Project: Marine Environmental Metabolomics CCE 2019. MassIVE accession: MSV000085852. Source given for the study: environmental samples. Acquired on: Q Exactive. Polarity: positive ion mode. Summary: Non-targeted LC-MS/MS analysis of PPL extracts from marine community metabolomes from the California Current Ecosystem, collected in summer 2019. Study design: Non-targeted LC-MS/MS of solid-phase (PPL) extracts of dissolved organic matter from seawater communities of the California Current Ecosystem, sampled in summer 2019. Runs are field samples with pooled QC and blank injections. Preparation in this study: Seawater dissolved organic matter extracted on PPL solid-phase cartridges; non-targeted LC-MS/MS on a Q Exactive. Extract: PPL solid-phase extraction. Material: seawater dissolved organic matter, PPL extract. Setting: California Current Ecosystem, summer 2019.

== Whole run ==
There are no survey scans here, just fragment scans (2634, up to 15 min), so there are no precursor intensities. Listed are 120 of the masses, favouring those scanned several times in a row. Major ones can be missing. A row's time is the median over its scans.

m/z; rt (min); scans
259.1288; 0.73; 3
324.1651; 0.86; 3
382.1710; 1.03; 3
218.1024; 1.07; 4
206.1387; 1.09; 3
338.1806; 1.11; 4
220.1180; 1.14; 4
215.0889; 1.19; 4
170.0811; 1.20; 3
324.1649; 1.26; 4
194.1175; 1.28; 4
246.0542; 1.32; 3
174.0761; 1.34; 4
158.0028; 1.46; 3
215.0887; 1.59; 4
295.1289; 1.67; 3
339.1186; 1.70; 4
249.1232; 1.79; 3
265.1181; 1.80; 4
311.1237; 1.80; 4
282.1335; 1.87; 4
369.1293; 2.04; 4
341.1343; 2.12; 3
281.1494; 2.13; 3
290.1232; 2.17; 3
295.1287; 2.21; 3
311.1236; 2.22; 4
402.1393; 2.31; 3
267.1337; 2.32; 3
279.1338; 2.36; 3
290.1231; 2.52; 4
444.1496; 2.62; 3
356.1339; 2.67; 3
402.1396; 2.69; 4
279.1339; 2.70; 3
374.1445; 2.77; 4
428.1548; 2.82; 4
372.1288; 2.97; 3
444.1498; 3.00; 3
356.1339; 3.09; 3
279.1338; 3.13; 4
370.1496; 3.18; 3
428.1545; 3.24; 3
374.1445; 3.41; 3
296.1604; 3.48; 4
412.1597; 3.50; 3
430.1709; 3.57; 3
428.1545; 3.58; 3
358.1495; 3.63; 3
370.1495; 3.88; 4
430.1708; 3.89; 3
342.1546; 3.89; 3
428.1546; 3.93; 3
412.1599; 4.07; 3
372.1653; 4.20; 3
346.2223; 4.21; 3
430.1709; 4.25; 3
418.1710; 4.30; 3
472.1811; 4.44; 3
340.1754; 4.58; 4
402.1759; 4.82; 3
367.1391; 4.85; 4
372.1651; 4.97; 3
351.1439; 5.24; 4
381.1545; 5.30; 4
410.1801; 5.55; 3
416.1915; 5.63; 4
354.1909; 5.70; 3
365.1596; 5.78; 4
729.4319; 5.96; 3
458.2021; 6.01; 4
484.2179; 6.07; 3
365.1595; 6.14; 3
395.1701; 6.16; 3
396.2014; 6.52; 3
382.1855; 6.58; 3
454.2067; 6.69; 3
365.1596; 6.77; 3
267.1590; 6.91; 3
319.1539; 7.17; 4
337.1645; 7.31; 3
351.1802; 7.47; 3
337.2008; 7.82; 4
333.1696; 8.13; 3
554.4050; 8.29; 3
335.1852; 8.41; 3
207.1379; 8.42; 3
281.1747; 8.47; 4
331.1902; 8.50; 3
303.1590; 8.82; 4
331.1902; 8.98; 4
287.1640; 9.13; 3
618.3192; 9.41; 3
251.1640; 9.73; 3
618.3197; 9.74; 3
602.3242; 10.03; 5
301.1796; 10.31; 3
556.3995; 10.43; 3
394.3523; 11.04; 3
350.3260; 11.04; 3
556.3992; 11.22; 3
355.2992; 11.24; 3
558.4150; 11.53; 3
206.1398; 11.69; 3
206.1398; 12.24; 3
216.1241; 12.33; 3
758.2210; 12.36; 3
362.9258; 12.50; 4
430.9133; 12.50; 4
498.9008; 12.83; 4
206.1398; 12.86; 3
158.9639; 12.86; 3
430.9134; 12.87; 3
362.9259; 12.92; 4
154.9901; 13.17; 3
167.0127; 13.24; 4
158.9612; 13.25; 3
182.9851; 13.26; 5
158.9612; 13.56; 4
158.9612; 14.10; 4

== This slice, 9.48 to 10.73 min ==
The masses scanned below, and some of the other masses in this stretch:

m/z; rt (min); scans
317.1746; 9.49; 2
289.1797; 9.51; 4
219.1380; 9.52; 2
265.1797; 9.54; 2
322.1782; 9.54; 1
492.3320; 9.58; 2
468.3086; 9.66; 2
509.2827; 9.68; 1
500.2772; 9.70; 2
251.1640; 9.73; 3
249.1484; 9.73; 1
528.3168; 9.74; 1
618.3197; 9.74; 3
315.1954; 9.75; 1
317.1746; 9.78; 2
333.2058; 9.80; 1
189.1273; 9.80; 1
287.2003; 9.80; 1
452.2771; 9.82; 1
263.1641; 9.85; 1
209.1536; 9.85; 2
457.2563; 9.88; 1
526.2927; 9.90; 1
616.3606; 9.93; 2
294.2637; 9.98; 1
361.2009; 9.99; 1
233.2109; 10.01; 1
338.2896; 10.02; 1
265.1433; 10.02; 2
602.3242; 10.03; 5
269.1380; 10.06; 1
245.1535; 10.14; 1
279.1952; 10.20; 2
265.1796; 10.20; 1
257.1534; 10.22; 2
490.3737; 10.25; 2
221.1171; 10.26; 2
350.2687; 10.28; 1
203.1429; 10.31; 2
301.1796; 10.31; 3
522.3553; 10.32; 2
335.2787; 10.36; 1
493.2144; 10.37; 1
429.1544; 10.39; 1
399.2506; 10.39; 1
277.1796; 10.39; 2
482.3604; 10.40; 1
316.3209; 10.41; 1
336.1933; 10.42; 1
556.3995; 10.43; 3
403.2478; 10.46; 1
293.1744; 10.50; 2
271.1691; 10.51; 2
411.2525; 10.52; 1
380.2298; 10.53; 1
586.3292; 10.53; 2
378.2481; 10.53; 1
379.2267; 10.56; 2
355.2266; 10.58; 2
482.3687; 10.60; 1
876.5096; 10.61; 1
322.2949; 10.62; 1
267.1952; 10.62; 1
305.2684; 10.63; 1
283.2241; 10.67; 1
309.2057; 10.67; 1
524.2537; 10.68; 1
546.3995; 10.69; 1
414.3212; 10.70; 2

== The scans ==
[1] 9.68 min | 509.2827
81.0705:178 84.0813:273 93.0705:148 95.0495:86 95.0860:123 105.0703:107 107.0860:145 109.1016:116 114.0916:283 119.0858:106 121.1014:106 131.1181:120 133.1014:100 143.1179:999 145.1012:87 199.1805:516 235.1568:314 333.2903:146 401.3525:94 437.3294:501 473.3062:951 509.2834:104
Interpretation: Losses from the precursor: HCl to 473.3062. Fragments with one fitting formula: 143.1179 C7H15N2O+, 131.1181 C6H15N2O+, 121.1014 C9H13+, 119.0858 C9H11+, 114.0916 C6H12NO+, 109.1016 C8H13+, 107.0860 C8H11+, 105.0703 C8H9+, 95.0860 C7H11+, 95.0495 C6H7O+, 93.0705 C7H9+, 84.0813 C5H10N+, 81.0705 C6H9+. Formula: undetermined. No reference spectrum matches.

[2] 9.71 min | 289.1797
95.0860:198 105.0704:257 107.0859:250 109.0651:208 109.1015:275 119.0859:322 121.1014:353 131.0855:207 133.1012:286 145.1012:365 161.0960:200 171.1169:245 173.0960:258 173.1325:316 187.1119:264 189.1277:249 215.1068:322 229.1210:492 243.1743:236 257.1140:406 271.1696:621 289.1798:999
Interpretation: Composition C18H25O3+; not identified further. Estimated probability 0.99.
Peak formulas, by exact mass:
- 289.1798 C18H25O3+ (precursor)
- 271.1696 C18H23O2+ loss of H2O
- 243.1743 C17H23O+ loss of CH2O2
- 215.1068 C14H15O2+ loss of C4H10O
- 189.1277 C13H17O+ loss of C5H8O2
- 187.1119 C13H15O+ loss of C5H10O2
- 173.1325 C13H17+ loss of C5H8O3
- 173.0960 C12H13O+ loss of C6H12O2
- 171.1169 C13H15+ loss of C5H10O3
- 161.0960 C11H13O+ loss of C7H12O2
- 131.0855 C10H11+ loss of C8H14O3
- 121.1014 C9H13+ loss of C9H12O3
- 119.0859 C9H11+ loss of C9H14O3
- 109.1015 C8H13+ loss of C10H12O3
- 109.0651 C7H9O+ loss of C11H16O2
- 107.0859 C8H11+ loss of C10H14O3
- 105.0704 C8H9+ loss of C10H16O3
- 95.0860 C7H11+ loss of C11H14O3

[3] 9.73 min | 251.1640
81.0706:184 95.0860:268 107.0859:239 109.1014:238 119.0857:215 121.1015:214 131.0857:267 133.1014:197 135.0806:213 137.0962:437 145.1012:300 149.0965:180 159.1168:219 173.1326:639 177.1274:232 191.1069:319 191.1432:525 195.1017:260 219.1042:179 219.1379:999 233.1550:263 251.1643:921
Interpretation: C15H23O3+; most likely C15H22O3 as [M+H]+. No structure assigned. Estimated probability 0.95.
Peak formulas, by exact mass:
- 251.1643 C15H23O3+ (precursor)
- 219.1379 C14H19O2+ loss of CH4O
- 195.1017 C11H15O3+ loss of C4H8
- 191.1432 C13H19O+ loss of C2H4O2
- 191.1069 C12H15O2+ loss of C3H8O
- 177.1274 C12H17O+ loss of C3H6O2
- 173.1326 C13H17+ loss of C2H6O3
- 159.1168 C12H15+ loss of C3H8O3
- 149.0965 C10H13O+ loss of C5H10O2
- 137.0962 C9H13O+ loss of C6H10O2
- 135.0806 C9H11O+ loss of C6H12O2
- 131.0857 C10H11+ loss of C5H12O3
- 121.1015 C9H13+ loss of C6H10O3
- 119.0857 C9H11+ loss of C6H12O3
- 109.1014 C8H13+ loss of C7H10O3
- 107.0859 C8H11+ loss of C7H12O3
- 95.0860 C7H11+ loss of C8H12O3
- 81.0706 C6H9+ loss of C9H14O3

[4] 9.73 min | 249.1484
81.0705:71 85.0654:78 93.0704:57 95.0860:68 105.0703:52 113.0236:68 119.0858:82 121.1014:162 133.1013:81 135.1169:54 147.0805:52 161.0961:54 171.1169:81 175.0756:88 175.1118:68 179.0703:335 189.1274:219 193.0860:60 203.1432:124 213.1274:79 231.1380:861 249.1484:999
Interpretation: C15H21O3+; most likely C15H20O3 as [M+H]+. No structure assigned. Estimated probability 0.77.
Peak formulas, by exact mass:
- 249.1484 C15H21O3+ (precursor)
- 231.1380 C15H19O2+ loss of H2O
- 213.1274 C15H17O+ loss of 2 H2O
- 203.1432 C14H19O+ loss of CH2O2
- 193.0860 C11H13O3+ loss of C4H8
- 189.1274 C13H17O+ loss of C2H4O2
- 179.0703 C10H11O3+ loss of C5H10
- 175.1118 C12H15O+ loss of C3H6O2
- 175.0756 C11H11O2+ loss of C4H10O
- 171.1169 C13H15+ loss of C2H6O3
- 161.0961 C11H13O+ loss of C4H8O2
- 147.0805 C10H11O+ loss of C5H10O2
- 135.1169 C10H15+ loss of C5H6O3
- 121.1014 C9H13+ loss of C6H8O3
- 119.0858 C9H11+ loss of C6H10O3
- 113.0236 C5H5O3+ loss of C10H16
- 105.0703 C8H9+ loss of C7H12O3
- 95.0860 C7H11+ loss of C8H10O3
- 93.0704 C7H9+ loss of C8H12O3
- 85.0654 C5H9O+ loss of C10H12O2
- 81.0705 C6H9+ loss of C9H12O3

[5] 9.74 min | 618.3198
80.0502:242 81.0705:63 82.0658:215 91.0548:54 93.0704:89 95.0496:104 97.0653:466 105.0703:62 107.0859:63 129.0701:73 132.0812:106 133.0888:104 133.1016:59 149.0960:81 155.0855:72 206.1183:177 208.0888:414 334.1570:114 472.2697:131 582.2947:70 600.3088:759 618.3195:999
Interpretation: C33H49NO8P+ fits the precursor's mass; [M+H]+ of C33H48NO8P. Structure not assigned.
Peak formulas, by exact mass:
- 618.3195 C33H49NO8P+ (precursor)
- 600.3088 C33H47NO7P+ loss of H2O
- 334.1570 C18H25NO3P+
- 206.1183 C12H16NO2+
- 155.0855 C12H11+
- 149.0960 C10H13O+
- 132.0812 C9H10N+
- 129.0701 C10H9+
- 107.0859 C8H11+
- 105.0703 C8H9+
- 97.0653 C6H9O+
- 95.0496 C6H7O+
- 93.0704 C7H9+
- 91.0548 C7H7+
- 82.0658 C5H8N+
- 81.0705 C6H9+
- 80.0502 C5H6N+

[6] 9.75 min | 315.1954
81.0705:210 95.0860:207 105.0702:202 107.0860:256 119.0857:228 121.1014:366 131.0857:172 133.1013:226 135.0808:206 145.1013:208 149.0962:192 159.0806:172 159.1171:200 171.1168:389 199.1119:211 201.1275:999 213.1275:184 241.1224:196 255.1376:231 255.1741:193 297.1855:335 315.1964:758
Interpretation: Composition C20H27O3+; not identified further. Estimated probability 1.00.
Peak formulas, by exact mass:
- 315.1964 C20H27O3+ (precursor)
- 297.1855 C20H25O2+ loss of H2O
- 255.1741 C18H23O+ loss of C2H4O2
- 255.1376 C17H19O2+ loss of C3H8O
- 241.1224 C16H17O2+ loss of C4H10O
- 213.1275 C15H17O+ loss of C5H10O2
- 201.1275 C14H17O+ loss of C6H10O2
- 199.1119 C14H15O+ loss of C6H12O2
- 171.1168 C13H15+ loss of C7H12O3
- 159.1171 C12H15+ loss of C8H12O3
- 159.0806 C11H11O+ loss of C9H16O2
- 149.0962 C10H13O+ loss of C10H14O2
- 135.0808 C9H11O+ loss of C11H16O2
- 131.0857 C10H11+ loss of C10H16O3
- 121.1014 C9H13+ loss of C11H14O3
- 119.0857 C9H11+ loss of C11H16O3
- 107.0860 C8H11+
- 105.0702 C8H9+
- 95.0860 C7H11+
- 81.0705 C6H9+

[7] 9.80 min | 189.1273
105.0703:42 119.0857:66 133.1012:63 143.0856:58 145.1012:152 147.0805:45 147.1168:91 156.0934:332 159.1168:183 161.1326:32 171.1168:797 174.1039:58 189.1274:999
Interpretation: Composition C13H17O+; not identified further. Estimated probability 1.00.
Peak formulas, by exact mass:
- 189.1274 C13H17O+ (precursor)
- 171.1168 C13H15+ loss of H2O
- 161.1326 C12H17+ loss of CO
- 159.1168 C12H15+ loss of CH2O
- 156.0934 C12H12+•
- 147.1168 C11H15+ loss of C2H2O
- 147.0805 C10H11O+ loss of C3H6
- 143.0856 C11H11+ loss of C2H6O
- 119.0857 C9H11+ loss of C4H6O
- 105.0703 C8H9+ loss of C5H8O

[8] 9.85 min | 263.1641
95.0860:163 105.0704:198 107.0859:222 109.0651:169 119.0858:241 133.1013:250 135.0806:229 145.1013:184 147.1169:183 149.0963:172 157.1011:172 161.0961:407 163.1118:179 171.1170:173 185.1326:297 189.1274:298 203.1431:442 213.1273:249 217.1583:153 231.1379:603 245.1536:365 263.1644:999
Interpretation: Composition C16H23O3+; not identified further. Estimated probability 1.00.
Peak formulas, by exact mass:
- 263.1644 C16H23O3+ (precursor)
- 245.1536 C16H21O2+ loss of H2O
- 231.1379 C15H19O2+ loss of CH4O
- 217.1583 C15H21O+ loss of CH2O2
- 213.1273 C15H17O+
- 203.1431 C14H19O+ loss of C2H4O2
- 189.1274 C13H17O+ loss of C3H6O2
- 185.1326 C14H17+ loss of C2H6O3
- 171.1170 C13H15+ loss of C3H8O3
- 163.1118 C11H15O+ loss of C5H8O2
- 161.0961 C11H13O+ loss of C5H10O2
- 149.0963 C10H13O+ loss of C6H10O2
- 147.1169 C11H15+ loss of C5H8O3
- 135.0806 C9H11O+ loss of C7H12O2
- 119.0858 C9H11+ loss of C7H12O3
- 109.0651 C7H9O+ loss of C9H14O2
- 107.0859 C8H11+ loss of C8H12O3
- 105.0704 C8H9+ loss of C8H14O3
- 95.0860 C7H11+ loss of C9H12O3

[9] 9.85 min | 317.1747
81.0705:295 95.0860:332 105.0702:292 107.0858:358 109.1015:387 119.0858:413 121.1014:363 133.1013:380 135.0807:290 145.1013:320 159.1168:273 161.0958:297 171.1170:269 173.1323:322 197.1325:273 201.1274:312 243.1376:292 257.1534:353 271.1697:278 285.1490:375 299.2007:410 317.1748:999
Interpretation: Composition C19H25O4+; not identified further. Estimated probability 1.00.
Peak formulas, by exact mass:
- 317.1748 C19H25O4+ (precursor)
- 285.1490 C18H21O3+ loss of CH4O
- 271.1697 C18H23O2+ loss of CH2O2
- 257.1534 C17H21O2+ loss of C2H4O2
- 243.1376 C16H19O2+ loss of C3H6O2
- 201.1274 C14H17O+ loss of C5H8O3
- 197.1325 C15H17+ loss of C4H8O4
- 173.1323 C13H17+ loss of C6H8O4
- 171.1170 C13H15+ loss of C6H10O4
- 161.0958 C11H13O+ loss of C8H12O3
- 159.1168 C12H15+ loss of C7H10O4
- 135.0807 C9H11O+ loss of C10H14O3
- 121.1014 C9H13+ loss of C10H12O4
- 119.0858 C9H11+ loss of C10H14O4
- 109.1015 C8H13+
- 107.0858 C8H11+
- 105.0702 C8H9+
- 95.0860 C7H11+
- 81.0705 C6H9+

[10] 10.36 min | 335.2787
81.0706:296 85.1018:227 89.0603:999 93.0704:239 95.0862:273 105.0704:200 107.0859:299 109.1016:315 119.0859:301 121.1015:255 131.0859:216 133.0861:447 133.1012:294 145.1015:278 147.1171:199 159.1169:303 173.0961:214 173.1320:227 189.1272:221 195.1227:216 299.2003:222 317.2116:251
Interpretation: C18H39O5+; most likely C18H38O5 as [M+H]+. No structure assigned. A better scan would help confirm this. Estimated probability 0.90.
Peak formulas, by exact mass:
- 195.1227 C8H19O5+ loss of C10H20
- 173.1320 C13H17+
- 159.1169 C12H15+
- 147.1171 C11H15+
- 131.0859 C10H11+
- 121.1015 C9H13+
- 119.0859 C9H11+
- 109.1016 C8H13+
- 107.0859 C8H11+
- 105.0704 C8H9+
- 95.0862 C7H11+
- 93.0704 C7H9+
- 85.1018 C6H13+
- 81.0706 C6H9+

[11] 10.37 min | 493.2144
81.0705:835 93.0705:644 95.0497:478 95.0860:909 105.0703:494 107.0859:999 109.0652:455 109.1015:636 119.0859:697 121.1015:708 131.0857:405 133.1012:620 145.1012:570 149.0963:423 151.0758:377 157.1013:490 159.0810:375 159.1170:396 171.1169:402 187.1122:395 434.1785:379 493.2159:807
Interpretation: Fragments with one fitting formula: 171.1169 C13H15+, 159.1170 C12H15+, 151.0758 C9H11O2+, 149.0963 C10H13O+, 131.0857 C10H11+, 121.1015 C9H13+, 119.0859 C9H11+, 109.1015 C8H13+, 109.0652 C7H9O+, 107.0859 C8H11+, 105.0703 C8H9+, 95.0860 C7H11+, 95.0497 C6H7O+, 93.0705 C7H9+, 81.0705 C6H9+. Ranked ion formulas (unconfirmed): C19H33N4O11+ 0.30. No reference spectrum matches.

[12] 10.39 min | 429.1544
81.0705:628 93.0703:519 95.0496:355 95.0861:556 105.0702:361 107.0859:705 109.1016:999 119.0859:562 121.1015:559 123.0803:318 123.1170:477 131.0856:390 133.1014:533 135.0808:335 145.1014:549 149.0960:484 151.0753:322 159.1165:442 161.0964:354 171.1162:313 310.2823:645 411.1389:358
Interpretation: Fragments with one fitting formula: 159.1165 C12H15+, 135.0808 C9H11O+, 131.0856 C10H11+, 123.1170 C9H15+, 123.0803 C8H11O+, 121.1015 C9H13+, 119.0859 C9H11+, 109.1016 C8H13+, 107.0859 C8H11+, 105.0702 C8H9+, 95.0861 C7H11+, 95.0496 C6H7O+, 93.0703 C7H9+, 81.0705 C6H9+. Formula: undetermined. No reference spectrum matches.

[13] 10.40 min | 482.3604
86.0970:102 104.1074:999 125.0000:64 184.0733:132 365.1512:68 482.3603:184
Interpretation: Probably LPC O-16:0, C24H52NO6P, as [M+H]+. Estimated probability 0.84.
Peak formulas, by exact mass:
- 482.3603 C24H53NO6P+ (precursor)
- 184.0733 C5H15NO4P+
- 125.0000 C2H6O4P+
- 104.1074 C5H14NO+
- 86.0970 C5H12N+

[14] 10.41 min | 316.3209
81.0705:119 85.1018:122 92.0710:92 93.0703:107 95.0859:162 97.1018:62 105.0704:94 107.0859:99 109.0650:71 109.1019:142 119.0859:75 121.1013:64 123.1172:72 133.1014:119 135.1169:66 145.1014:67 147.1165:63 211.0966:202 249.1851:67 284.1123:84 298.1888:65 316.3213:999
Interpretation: Ion formula probably C19H42NO2+. This spectrum alone may not be enough to confirm it.

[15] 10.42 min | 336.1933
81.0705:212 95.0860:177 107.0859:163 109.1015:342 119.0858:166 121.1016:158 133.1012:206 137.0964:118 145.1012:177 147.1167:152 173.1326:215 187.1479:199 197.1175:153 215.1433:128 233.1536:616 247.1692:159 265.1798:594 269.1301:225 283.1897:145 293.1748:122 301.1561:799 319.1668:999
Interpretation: Reads as calcium adduct ion (CaC13H32N2O5+). Estimated probability 0.55.

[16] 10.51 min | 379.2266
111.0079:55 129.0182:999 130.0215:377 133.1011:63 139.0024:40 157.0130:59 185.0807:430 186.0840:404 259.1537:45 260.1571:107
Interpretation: Composition C25H31O3+; not identified further. A better scan would help confirm this. Much of the strong signal is not assigned to this ion.

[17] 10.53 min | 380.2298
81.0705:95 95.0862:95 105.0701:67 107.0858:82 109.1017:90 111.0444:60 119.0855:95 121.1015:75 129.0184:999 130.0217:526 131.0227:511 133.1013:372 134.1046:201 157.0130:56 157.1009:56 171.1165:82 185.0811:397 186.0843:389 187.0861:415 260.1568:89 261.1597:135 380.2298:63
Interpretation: Fragments with one fitting formula: 171.1165 C13H15+, 129.0184 C5H5O4+, 121.1015 C9H13+, 119.0855 C9H11+, 111.0444 C6H7O2+, 109.1017 C8H13+, 107.0858 C8H11+, 105.0701 C8H9+, 95.0862 C7H11+, 81.0705 C6H9+. Formula: undetermined. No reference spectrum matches.

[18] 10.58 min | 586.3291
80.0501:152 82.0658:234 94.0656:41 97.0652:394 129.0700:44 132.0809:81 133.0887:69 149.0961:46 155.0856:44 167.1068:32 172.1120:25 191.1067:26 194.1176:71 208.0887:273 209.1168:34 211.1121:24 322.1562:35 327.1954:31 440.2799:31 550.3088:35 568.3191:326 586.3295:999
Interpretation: Losses from the precursor: H2O to 568.3191. Ranked ion formulas (unconfirmed): C33H49NO6P+ 0.83; C35H44N3O5+ 0.09. Assuming C33H49NO6P+: fragments: 568.3191 C33H47NO5P+, 550.3088 C33H45NO4P+, 327.1954 C21H27O3+, 322.1562 C17H25NO3P+, 211.1121 C15H15O+, 209.1168 C12H17O3+, 194.1176 C11H16NO2+, 191.1067 C12H15O2+, 172.1120 C12H14N+, 167.1068 C10H15O2+, 155.0856 C12H11+, 149.0961 C10H13O+, 132.0809 C9H10N+, 129.0700 C10H9+, 97.0652 C6H9O+, 94.0656 C6H8N+, 82.0658 C5H8N+, 80.0501 C5H6N+. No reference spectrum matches.

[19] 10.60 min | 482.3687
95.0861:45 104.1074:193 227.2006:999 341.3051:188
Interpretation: [M+NH4]+ of C24H48O8; a weak lead is CCCCCCCCCCCC(=O)OCCOCCOCCOCCOCCOCCO or something close to it. Estimated probability 0.70. Likely class: Fatty Acyls.
Peak formulas, by exact mass:
- 341.3051 C21H41O3+
- 227.2006 C14H27O2+
- 95.0861 C7H11+

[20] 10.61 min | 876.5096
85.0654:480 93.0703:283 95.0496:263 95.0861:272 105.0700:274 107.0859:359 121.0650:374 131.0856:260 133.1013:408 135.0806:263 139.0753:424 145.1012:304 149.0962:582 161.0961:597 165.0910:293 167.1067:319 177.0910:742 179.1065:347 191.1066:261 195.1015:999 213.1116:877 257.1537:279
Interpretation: [M+NH4]+ of C47H70O14; a weak lead is CC1=CC(C)CC2(C)CCC(O2)C23CCC(C)(CC(O2)C2OC(C)(CC2=O)C2OC4(CCCC(O4)C(C)C(=O)OC4CC(C5(O)OCCC(C)C5O)OC4C=C1)CCC2O)O3 or something close to it. Estimated probability 0.51.
Peak formulas, by exact mass:
- 257.1537 C17H21O2+
- 213.1116 C11H17O4+
- 195.1015 C11H15O3+
- 191.1066 C12H15O2+
- 179.1065 C11H15O2+
- 177.0910 C11H13O2+
- 167.1067 C10H15O2+
- 165.0910 C10H13O2+
- 161.0961 C11H13O+
- 149.0962 C10H13O+
- 139.0753 C8H11O2+
- 135.0806 C9H11O+
- 131.0856 C10H11+
- 121.0650 C8H9O+
- 107.0859 C8H11+
- 105.0700 C8H9+
- 95.0861 C7H11+
- 95.0496 C6H7O+
- 93.0703 C7H9+
- 85.0654 C5H9O+

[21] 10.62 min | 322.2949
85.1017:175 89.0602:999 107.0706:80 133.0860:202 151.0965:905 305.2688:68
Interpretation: [M+NH4]+ of C17H36O4; a weak lead is 2-[2-(2-undecoxyethoxy)ethoxy]ethanol, CCCCCCCCCCCOCCOCCOCCO or something close to it. Estimated probability 0.69.
Peak formulas, by exact mass:
- 305.2688 C17H37O4+ loss of NH3
- 151.0965 C6H15O4+ loss of C11H25N
- 107.0706 C4H11O3+
- 85.1017 C6H13+

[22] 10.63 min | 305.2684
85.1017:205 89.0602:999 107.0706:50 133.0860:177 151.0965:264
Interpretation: Elutes with scan 21, and the two masses fit one molecule, C17H36O4, as [M+NH4]+ there and [M+H]+ here. [M+H]+ of C17H36O4; a weak lead is 2-[2-(2-undecoxyethoxy)ethoxy]ethanol, CCCCCCCCCCCOCCOCCOCCO or something close to it. Estimated probability 0.69.
Peak formulas, by exact mass:
- 151.0965 C6H15O4+ loss of C11H22
- 107.0706 C4H11O3+ loss of C13H26O
- 85.1017 C6H13+

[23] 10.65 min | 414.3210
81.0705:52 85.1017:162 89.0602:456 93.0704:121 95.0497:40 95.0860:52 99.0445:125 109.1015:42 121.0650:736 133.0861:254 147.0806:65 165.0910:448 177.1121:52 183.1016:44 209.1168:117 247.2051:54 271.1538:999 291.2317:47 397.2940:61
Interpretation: C23H44NO5+; most likely C23H40O5 as [M+NH4]+. No structure assigned. Estimated probability 0.99.
Peak formulas, by exact mass:
- 271.1538 C14H23O5+ loss of C9H21N
- 209.1168 C12H17O3+
- 183.1016 C10H15O3+
- 165.0910 C10H13O2+
- 147.0806 C10H11O+
- 121.0650 C8H9O+
- 109.1015 C8H13+
- 99.0445 C5H7O2+
- 95.0860 C7H11+
- 95.0497 C6H7O+
- 93.0704 C7H9+
- 85.1017 C6H13+
- 81.0705 C6H9+

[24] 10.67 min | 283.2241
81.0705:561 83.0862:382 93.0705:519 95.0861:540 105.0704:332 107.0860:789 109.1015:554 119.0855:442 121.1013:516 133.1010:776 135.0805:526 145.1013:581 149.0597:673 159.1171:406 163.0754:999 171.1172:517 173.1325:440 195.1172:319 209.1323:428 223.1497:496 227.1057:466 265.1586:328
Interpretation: Ion formula probably C17H31O3+. Estimated probability 0.64.
Peak formulas, by exact mass:
- 135.0805 C9H11O+
- 121.1013 C9H13+ loss of C8H18O3
- 119.0855 C9H11+
- 109.1015 C8H13+ loss of C9H18O3
- 107.0860 C8H11+ loss of C9H20O3
- 105.0704 C8H9+
- 95.0861 C7H11+ loss of C10H20O3
- 93.0705 C7H9+ loss of C10H22O3
- 83.0862 C6H11+
- 81.0705 C6H9+

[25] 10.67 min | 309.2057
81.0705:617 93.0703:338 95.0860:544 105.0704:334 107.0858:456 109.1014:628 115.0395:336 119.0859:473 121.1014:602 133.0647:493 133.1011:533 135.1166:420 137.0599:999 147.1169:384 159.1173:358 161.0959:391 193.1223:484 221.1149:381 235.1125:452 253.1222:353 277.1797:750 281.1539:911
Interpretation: C18H29O4+; most likely C18H28O4 as [M+H]+. No structure assigned. Estimated probability 0.71.
Peak formulas, by exact mass:
- 277.1797 C17H25O3+ loss of CH4O
- 193.1223 C12H17O2+ loss of C6H12O2
- 161.0959 C11H13O+ loss of C7H16O3
- 159.1173 C12H15+ loss of C6H14O4
- 147.1169 C11H15+ loss of C7H14O4
- 137.0599 C8H9O2+ loss of C10H20O2
- 135.1166 C10H15+ loss of C8H14O4
- 133.0647 C9H9O+ loss of C9H20O3
- 121.1014 C9H13+ loss of C9H16O4
- 119.0859 C9H11+ loss of C9H18O4
- 115.0395 C5H7O3+ loss of C13H22O
- 109.1014 C8H13+
- 107.0858 C8H11+
- 105.0704 C8H9+
- 95.0860 C7H11+
- 93.0703 C7H9+
- 81.0705 C6H9+

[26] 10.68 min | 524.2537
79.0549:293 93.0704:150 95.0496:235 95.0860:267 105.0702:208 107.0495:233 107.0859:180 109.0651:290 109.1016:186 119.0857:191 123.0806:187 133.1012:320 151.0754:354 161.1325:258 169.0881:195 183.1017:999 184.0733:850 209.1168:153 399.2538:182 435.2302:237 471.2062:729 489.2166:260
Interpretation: Losses from the precursor: H2O + NH3 to 489.2166. Fragments with one fitting formula: 161.1325 C12H17+, 123.0806 C8H11O+, 119.0857 C9H11+, 109.1016 C8H13+, 109.0651 C7H9O+, 107.0859 C8H11+, 107.0495 C7H7O+, 105.0702 C8H9+, 95.0860 C7H11+, 95.0496 C6H7O+, 93.0704 C7H9+, 79.0549 C6H7+. Ranked ion formulas (unconfirmed): C32H34N3O4+ 0.35. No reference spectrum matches.

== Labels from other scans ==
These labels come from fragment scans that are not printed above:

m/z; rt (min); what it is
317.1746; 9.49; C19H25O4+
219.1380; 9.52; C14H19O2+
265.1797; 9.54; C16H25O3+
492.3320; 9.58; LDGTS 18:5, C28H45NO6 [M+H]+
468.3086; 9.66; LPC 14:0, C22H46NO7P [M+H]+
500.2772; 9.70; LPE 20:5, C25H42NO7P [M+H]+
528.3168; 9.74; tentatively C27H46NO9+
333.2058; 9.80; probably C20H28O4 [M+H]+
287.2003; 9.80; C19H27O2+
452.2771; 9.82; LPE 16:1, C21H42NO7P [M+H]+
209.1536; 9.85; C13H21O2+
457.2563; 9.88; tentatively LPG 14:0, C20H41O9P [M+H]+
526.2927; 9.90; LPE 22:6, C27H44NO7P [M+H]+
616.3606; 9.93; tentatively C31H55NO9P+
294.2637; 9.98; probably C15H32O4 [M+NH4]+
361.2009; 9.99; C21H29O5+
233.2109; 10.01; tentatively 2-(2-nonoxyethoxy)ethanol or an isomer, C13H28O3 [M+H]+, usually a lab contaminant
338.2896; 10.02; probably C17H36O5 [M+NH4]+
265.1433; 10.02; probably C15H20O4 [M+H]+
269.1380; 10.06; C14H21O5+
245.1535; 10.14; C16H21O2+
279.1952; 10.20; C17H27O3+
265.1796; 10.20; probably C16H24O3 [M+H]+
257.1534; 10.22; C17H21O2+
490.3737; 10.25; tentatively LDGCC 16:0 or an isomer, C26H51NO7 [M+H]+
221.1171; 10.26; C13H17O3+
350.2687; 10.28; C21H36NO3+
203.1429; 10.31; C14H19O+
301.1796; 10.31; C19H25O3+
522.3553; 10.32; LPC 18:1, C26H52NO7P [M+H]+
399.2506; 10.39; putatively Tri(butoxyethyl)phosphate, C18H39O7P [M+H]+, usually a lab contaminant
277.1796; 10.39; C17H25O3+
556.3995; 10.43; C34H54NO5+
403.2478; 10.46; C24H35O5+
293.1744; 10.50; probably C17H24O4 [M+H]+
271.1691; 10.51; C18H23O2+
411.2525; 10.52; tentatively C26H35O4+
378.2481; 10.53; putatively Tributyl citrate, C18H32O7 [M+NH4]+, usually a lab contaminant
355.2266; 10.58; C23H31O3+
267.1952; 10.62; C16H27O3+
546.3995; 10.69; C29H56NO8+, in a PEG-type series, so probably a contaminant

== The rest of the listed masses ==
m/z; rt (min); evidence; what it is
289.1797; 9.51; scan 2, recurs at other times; C18H25O3+ (perhaps background, or a peak's tail)
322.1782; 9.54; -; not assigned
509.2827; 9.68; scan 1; not assigned
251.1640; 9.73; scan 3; probably C15H22O3 [M+H]+
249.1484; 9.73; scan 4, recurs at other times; probably C15H20O3 [M+H]+ (perhaps background, or a peak's tail)
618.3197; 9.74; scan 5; probably C33H48NO8P [M+H]+
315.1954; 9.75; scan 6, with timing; probably [M+H-H2O]+ of the molecule that gives 333.2058 (C20H28O4)
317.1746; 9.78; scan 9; C19H25O4+
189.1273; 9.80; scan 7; C13H17O+
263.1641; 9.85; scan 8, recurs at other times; C16H23O3+ (perhaps background, or a peak's tail)
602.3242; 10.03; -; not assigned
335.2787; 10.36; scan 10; probably C18H38O5 [M+H]+
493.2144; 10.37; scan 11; not assigned
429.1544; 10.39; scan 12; not assigned
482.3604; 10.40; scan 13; likely LPC O-16:0, C24H52NO6P [M+H]+
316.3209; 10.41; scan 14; tentatively C19H42NO2+
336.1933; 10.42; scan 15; probably a calcium adduct ion
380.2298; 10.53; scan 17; not assigned
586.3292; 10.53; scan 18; not assigned
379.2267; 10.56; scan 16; probably C25H31O3+ (the spectrum may be mixed)
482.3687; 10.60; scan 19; tentatively CCCCCCCCCCCC(=O)OCCOCCOCCOCCOCCOCCO or an isomer, C24H48O8 [M+NH4]+, usually a lab contaminant
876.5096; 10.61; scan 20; tentatively CC1=CC(C)CC2(C)CCC(O2)C23CCC(C)(CC(O2)C2OC(C)(CC2=O)C2OC4(CCCC(O4)C(C)C(=O)OC4CC(C5(O)OCCC(C)C5O)OC4C=C1)CCC2O)O3 or an isomer, C47H70O14 [M+NH4]+
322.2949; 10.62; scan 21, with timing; probably [M+NH4]+ of the molecule that gives 305.2684 (tentatively 2-[2-(2-undecoxyethoxy)ethoxy]ethanol or an isomer), usually a lab contaminant
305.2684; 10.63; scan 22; tentatively 2-[2-(2-undecoxyethoxy)ethoxy]ethanol or an isomer, C17H36O4 [M+H]+, usually a lab contaminant
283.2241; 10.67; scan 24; tentatively C17H31O3+
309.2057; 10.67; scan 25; probably C18H28O4 [M+H]+
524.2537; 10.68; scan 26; not assigned
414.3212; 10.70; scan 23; probably C23H40O5 [M+NH4]+, in a PEG-type series, so probably a contaminant

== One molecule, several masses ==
- At 9.80 min, 2 masses probably come from one molecule, C20H28O4: 333.2058 [M+H]+ and 315.1954 [M+H-H2O]+.
- At 10.63 min, 2 masses probably come from one molecule, tentatively 2-[2-(2-undecoxyethoxy)ethoxy]ethanol or an isomer (C17H36O4), usually a lab contaminant: 305.2684 [M+H]+ and 322.2949 [M+NH4]+.